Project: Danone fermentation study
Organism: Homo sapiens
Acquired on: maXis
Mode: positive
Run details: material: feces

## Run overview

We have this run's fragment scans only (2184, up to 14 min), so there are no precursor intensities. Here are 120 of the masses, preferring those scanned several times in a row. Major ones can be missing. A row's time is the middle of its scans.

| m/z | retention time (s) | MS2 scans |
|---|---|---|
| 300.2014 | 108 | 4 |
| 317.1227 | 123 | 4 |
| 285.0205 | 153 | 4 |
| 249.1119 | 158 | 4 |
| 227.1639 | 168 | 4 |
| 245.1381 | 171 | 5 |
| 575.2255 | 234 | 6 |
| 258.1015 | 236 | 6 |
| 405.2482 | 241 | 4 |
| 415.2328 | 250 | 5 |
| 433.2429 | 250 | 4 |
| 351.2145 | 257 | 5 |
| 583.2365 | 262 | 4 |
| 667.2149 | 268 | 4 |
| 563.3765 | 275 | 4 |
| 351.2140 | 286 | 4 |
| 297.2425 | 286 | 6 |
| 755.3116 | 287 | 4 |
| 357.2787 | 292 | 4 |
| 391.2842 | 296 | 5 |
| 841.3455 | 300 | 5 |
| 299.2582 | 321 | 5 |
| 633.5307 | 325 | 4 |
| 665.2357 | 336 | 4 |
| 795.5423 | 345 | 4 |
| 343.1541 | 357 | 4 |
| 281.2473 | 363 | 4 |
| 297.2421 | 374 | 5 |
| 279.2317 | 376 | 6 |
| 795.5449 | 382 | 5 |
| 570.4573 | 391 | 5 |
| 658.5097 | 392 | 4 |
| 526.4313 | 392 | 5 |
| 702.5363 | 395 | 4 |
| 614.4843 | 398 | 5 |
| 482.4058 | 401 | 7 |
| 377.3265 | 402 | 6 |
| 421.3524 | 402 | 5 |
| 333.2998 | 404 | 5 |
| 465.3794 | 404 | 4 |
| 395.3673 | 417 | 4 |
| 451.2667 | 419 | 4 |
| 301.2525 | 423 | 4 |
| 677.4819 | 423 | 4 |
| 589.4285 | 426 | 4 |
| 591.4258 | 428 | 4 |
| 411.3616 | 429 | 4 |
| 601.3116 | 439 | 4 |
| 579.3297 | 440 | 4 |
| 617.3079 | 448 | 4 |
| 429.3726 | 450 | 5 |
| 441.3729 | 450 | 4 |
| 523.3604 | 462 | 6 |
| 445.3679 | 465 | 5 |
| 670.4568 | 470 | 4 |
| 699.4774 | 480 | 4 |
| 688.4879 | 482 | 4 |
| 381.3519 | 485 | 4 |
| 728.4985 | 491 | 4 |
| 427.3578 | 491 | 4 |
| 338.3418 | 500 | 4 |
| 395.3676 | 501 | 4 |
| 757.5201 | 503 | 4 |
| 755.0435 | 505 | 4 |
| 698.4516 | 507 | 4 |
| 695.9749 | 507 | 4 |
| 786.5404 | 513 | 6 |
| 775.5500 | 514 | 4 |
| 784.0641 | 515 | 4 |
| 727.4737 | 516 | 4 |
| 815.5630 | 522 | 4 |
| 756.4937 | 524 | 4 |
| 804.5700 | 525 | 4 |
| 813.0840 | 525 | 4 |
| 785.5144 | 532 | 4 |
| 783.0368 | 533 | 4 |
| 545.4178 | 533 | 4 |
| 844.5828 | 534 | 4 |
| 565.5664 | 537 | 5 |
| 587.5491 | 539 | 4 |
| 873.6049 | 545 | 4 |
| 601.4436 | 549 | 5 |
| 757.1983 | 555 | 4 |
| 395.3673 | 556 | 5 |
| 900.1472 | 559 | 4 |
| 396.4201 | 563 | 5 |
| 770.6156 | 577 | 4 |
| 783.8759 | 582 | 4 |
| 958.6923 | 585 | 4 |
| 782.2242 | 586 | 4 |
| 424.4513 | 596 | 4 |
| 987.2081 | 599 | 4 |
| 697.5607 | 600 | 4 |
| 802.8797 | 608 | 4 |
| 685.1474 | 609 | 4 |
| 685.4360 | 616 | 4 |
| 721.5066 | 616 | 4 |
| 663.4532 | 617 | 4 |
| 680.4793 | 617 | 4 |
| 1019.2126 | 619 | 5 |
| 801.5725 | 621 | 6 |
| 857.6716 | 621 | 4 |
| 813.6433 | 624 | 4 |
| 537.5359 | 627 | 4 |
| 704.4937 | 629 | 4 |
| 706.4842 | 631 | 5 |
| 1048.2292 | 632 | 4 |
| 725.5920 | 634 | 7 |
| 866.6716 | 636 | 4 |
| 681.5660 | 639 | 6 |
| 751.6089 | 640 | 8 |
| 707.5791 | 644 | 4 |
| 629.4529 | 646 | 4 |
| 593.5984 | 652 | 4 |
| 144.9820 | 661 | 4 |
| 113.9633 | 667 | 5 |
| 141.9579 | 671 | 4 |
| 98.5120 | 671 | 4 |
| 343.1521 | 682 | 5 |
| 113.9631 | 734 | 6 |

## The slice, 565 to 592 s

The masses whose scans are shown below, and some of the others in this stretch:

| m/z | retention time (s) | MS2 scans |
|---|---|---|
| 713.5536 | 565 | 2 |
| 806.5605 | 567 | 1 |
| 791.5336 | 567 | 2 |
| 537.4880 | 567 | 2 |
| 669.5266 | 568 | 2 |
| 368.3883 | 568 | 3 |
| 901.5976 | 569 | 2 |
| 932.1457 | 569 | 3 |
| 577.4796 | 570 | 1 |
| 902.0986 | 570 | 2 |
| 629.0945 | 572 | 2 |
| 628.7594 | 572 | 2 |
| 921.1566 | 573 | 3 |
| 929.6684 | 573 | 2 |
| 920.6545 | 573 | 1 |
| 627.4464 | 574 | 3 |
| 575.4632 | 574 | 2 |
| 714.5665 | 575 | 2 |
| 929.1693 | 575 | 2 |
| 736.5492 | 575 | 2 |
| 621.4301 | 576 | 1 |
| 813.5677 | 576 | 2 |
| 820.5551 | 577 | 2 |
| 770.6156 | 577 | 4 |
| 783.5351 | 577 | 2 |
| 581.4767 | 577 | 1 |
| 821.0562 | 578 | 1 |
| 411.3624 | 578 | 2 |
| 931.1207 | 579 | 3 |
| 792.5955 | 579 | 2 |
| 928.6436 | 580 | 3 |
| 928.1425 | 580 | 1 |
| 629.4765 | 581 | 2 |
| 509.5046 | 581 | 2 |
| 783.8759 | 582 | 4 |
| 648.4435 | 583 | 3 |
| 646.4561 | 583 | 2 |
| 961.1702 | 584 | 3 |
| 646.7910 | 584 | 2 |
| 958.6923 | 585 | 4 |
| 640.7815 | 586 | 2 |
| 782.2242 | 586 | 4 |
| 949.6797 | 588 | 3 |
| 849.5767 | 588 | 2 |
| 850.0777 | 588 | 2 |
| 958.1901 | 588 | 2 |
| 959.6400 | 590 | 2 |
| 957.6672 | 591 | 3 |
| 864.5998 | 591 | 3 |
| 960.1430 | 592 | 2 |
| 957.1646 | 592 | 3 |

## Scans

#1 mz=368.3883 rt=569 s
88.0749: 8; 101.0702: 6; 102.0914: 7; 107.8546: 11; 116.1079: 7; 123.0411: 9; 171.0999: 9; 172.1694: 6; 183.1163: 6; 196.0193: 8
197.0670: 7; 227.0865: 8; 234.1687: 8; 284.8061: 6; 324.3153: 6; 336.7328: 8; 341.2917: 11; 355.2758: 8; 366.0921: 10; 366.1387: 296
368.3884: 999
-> Ion formula probably C24H50NO+. The call may need more than this one scan.

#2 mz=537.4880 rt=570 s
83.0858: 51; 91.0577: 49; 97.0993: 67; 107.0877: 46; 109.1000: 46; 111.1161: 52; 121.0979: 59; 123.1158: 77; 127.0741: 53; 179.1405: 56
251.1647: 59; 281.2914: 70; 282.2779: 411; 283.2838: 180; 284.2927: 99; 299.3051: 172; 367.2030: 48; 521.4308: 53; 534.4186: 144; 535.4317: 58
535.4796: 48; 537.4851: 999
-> Ion formula probably C34H65O4+. This ion alone may not settle the call.

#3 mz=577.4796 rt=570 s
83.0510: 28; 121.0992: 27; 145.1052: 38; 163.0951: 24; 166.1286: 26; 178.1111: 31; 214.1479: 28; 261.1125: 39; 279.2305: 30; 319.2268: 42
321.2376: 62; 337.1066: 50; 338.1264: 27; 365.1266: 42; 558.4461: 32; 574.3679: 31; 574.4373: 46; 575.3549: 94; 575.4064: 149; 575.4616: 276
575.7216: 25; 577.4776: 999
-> Composition C34H66NaO5+; not identified further. This ion alone may not settle the call.

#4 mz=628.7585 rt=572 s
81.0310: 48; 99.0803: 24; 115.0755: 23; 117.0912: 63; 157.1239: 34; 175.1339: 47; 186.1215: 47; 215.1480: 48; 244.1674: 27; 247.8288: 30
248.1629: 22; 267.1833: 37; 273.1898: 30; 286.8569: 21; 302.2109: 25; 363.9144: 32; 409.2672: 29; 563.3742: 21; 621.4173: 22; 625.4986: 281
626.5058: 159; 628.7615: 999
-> Likely inorganic or metal-containing ion. This scan alone may not settle the call. Estimated probability 0.52.

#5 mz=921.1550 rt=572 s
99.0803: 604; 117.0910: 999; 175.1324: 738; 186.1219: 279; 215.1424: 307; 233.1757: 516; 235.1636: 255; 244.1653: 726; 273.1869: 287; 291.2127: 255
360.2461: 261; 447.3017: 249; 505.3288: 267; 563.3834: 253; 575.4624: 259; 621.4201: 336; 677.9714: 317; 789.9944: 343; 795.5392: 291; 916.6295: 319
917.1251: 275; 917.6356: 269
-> Small ions: 117.0910 C6H13O2+, 99.0803 C6H11O+.

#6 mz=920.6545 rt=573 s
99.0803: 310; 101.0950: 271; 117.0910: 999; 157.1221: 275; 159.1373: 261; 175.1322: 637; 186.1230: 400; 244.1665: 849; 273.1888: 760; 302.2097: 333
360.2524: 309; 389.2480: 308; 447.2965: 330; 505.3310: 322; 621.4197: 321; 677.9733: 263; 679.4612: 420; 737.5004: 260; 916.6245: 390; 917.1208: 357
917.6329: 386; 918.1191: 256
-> Small ions: 157.1221 C9H17O2+, 117.0910 C6H13O2+.

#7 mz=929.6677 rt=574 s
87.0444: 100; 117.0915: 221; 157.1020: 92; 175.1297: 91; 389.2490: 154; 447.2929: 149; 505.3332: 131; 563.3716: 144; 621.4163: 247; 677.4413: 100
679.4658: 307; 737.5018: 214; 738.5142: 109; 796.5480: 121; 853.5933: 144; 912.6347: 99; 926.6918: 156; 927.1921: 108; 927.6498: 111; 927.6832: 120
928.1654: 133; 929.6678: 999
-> Small ions: 117.0915 C6H13O2+, 87.0444 C4H7O2+.

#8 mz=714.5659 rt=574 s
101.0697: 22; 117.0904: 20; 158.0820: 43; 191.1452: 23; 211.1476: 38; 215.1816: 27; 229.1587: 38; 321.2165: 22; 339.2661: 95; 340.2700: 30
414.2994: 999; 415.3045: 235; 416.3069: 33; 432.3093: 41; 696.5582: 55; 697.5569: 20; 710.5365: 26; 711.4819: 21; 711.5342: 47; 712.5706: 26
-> Likely formula C44H75NO6 ([M+H]+, ion C44H76NO6+). Estimated probability 0.91. Class: Steroids and steroid derivatives.
Peak assignments: 696.5582 C44H74NO5+ (loss of H2O); 432.3093 C26H42NO4+; 414.2994 C26H40NO3+; 339.2661 C24H35O+
Ranked candidates for C44H75NO6 [M+H]+: 10% CCCCCCCCC=CCCCCCCCC(=O)OC1CCC2(C)C(CCC3C2CC(O)C2(C)C(C(C)CCC(=O)NCC(=O)O)CCC32)C1 (in silico); 3% CCCCCCCCC=CCCCCCCCC(=O)OC1CC2C(CCC3CC(O)CCC32C)C2CCC(C(C)CCC(=O)NCC(=O)O)C12C (in silico); 87% not listed

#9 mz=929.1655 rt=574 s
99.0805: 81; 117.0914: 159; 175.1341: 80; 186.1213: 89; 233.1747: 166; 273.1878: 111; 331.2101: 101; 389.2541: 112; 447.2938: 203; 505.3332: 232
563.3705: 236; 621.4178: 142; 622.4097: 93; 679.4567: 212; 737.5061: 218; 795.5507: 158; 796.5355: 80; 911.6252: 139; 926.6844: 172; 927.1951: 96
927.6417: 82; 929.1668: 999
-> Small ions: 117.0914 C6H13O2+, 99.0805 C6H11O+.

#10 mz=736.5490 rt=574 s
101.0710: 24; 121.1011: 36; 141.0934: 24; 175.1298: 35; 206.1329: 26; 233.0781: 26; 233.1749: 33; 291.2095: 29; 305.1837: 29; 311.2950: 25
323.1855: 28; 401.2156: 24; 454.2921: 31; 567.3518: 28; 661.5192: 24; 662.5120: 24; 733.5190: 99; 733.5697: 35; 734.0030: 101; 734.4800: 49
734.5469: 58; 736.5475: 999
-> Elutes with scan 8, and the two masses fit one molecule, C44H75NO6, as [M+H]+ there and [M+Na]+ here. The ion is then C44H75NNaO6+.

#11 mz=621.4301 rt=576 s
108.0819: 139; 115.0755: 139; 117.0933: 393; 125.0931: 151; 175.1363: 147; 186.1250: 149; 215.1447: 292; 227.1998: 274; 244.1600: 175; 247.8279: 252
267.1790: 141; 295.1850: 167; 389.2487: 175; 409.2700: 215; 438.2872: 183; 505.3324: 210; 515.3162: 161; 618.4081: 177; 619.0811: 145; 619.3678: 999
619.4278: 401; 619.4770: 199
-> Small ions: 115.0755 C6H11O2+.

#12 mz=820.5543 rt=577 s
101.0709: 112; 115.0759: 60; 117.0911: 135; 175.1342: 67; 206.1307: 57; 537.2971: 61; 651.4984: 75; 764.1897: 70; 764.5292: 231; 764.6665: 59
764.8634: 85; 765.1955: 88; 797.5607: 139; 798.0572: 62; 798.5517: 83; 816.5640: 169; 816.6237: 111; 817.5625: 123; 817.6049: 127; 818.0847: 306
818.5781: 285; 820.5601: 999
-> Small ions: 117.0911 C6H13O2+, 115.0759 C6H11O2+, 101.0709 C4H9N2O+.

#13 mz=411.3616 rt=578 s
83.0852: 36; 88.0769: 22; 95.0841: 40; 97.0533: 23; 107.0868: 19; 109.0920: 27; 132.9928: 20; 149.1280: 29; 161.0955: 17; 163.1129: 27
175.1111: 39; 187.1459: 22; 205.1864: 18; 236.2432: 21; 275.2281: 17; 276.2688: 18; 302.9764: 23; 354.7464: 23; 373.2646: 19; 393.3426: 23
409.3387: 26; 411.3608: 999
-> Composition C29H47O+; not identified further. This scan alone may not settle the call.

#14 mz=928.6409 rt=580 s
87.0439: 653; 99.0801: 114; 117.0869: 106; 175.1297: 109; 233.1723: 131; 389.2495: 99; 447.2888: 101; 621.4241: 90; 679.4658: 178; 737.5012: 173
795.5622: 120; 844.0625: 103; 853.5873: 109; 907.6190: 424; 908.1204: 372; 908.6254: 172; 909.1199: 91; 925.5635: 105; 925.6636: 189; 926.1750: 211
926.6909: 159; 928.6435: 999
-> Small ions: 87.0439 C4H7O2+.

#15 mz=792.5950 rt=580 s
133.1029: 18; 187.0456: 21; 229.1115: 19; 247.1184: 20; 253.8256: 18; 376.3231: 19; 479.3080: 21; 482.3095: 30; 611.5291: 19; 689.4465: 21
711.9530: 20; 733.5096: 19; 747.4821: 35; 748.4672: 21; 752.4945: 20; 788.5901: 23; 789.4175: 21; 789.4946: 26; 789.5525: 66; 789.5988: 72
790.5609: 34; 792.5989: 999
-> Ion formula probably C44H83NNaO9+. This ion alone may not settle the call.

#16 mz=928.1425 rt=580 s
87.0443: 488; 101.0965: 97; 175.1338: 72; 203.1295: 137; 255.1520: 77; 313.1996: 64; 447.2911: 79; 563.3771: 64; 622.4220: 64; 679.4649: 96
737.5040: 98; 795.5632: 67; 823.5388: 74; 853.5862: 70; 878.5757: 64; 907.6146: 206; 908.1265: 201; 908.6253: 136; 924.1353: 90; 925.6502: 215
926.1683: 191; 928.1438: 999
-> Small ions: 101.0965 C6H13O+, 87.0443 C4H7O2+.

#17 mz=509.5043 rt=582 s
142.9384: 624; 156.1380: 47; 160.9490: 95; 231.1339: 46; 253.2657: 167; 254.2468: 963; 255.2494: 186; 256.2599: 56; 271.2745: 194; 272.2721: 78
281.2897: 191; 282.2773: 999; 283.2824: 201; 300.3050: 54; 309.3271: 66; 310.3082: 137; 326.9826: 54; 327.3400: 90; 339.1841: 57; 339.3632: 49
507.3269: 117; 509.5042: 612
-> Tentatively N-[2-(tetradecanoylamino)ethyl]hexadecanamide, CCCCCCCCCCCCCCCC(=O)NCCNC(=O)CCCCCCCCCCCCC or a related isomer (C32H64N2O2, [M+H]+). Estimated probability 0.60.
Peak assignments: 509.5042 C32H65N2O2+ (precursor); 339.3632 C23H47O+; 310.3082 C20H40NO+; 309.3271 C20H41N2+; 282.2773 C18H36NO+; 271.2745 C16H35N2O+; 254.2468 C16H32NO+; 156.1380 C9H18NO+

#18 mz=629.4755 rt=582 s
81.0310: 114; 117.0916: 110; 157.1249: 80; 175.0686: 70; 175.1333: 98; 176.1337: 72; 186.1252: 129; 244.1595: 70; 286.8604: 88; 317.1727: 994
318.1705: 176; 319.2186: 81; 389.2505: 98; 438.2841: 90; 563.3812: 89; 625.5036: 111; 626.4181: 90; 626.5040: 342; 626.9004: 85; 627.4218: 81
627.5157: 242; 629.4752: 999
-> Small ions: 117.0916 C6H13O2+.

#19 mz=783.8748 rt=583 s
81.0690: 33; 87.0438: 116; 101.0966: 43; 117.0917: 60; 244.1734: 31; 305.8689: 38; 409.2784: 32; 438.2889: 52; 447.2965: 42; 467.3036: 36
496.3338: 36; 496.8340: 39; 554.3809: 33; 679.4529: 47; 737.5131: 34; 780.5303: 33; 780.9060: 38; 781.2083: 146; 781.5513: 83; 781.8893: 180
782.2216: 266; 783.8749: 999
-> Small ions: 117.0917 C6H13O2+, 101.0966 C6H13O+, 87.0438 C4H7O2+, 81.0690 C6H9+.

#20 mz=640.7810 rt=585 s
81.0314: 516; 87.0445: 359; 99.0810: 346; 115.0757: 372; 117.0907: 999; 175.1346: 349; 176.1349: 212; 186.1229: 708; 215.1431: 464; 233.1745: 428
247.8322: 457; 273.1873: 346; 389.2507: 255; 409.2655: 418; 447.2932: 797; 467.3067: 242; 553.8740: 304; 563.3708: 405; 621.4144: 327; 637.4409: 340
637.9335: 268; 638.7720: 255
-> Small ions: 115.0757 C6H11O2+, 99.0810 C6H11O+, 87.0445 C4H7O2+.

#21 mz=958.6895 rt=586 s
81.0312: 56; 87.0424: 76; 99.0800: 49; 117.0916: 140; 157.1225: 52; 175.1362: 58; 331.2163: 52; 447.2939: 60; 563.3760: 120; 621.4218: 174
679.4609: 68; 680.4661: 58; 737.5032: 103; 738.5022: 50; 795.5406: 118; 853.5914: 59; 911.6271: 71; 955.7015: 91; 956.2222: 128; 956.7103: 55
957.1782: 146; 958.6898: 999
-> Small ions: 157.1225 C9H17O2+, 117.0916 C6H13O2+.

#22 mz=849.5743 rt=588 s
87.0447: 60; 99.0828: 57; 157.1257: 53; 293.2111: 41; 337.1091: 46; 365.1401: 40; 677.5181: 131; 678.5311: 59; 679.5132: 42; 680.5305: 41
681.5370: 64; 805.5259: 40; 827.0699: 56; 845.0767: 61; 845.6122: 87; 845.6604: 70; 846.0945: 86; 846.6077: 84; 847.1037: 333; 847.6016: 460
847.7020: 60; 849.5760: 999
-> Small ions: 87.0447 C4H7O2+.

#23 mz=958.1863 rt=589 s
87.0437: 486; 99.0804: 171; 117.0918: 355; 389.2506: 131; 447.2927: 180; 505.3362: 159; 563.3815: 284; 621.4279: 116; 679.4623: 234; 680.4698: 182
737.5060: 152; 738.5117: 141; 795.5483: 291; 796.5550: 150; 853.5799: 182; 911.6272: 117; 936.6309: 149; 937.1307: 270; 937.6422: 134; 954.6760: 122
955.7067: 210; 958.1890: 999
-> Small ions: 99.0804 C6H11O+, 87.0437 C4H7O2+.

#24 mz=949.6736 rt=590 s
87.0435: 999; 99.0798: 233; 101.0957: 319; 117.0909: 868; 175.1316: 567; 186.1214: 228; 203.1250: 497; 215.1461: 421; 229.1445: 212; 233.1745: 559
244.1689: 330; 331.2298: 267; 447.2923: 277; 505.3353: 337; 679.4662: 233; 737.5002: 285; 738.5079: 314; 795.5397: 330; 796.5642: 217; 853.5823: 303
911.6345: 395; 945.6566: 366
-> Small ions: 117.0909 C6H13O2+, 87.0435 C4H7O2+.

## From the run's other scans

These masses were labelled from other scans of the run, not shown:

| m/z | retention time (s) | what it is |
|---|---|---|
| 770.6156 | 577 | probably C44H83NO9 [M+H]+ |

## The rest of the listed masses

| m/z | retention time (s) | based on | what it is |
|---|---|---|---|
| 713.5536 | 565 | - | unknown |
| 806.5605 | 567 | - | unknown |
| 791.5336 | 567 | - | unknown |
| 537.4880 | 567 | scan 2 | tentatively C34H65O4+ |
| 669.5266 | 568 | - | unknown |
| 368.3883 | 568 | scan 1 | tentatively C24H50NO+ |
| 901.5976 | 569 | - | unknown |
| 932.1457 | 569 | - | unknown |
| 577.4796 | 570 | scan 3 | probably C34H66NaO5+ |
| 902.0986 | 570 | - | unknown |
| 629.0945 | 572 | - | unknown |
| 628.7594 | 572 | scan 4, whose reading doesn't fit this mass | unknown |
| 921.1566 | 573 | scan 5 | unknown |
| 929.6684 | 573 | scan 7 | unknown |
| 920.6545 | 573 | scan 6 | unknown |
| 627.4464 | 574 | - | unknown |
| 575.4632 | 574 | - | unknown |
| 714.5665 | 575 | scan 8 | probably C44H75NO6 [M+H]+ |
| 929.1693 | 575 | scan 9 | unknown |
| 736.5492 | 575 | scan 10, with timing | probably [M+Na]+ of the molecule that gives 714.5665 (C44H75NO6) |
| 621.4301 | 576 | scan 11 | unknown |
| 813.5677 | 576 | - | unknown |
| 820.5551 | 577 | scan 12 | unknown |
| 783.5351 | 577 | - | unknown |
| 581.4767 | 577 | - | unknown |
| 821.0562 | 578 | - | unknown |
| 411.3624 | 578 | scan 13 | probably C29H47O+ |
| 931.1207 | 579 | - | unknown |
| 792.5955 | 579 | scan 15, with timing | probably [M+Na]+ of the molecule that gives 770.6156 (C44H83NO9) |
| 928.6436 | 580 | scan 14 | unknown |
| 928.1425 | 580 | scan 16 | unknown |
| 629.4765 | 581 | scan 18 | unknown |
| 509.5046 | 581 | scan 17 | tentatively N-[2-(tetradecanoylamino)ethyl]hexadecanamide or an isomer, C32H64N2O2 [M+H]+, usually a lab contaminant |
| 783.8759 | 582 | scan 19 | unknown |
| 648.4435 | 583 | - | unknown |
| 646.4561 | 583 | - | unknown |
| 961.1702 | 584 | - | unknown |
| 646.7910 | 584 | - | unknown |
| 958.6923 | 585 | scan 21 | unknown |
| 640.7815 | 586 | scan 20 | unknown |
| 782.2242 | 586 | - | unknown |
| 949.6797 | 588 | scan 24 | unknown |
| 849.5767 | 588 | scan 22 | unknown |
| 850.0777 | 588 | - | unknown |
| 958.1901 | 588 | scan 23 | unknown |
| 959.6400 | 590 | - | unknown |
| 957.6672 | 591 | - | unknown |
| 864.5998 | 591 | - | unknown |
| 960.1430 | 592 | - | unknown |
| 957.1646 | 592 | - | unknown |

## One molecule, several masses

- At 575 s, 2 masses probably come from one molecule, C44H75NO6: 714.5665 [M+H]+ and 736.5492 [M+Na]+.
- At 577 s, 2 masses probably come from one molecule, C44H83NO9: 770.6156 [M+H]+ and 792.5955 [M+Na]+.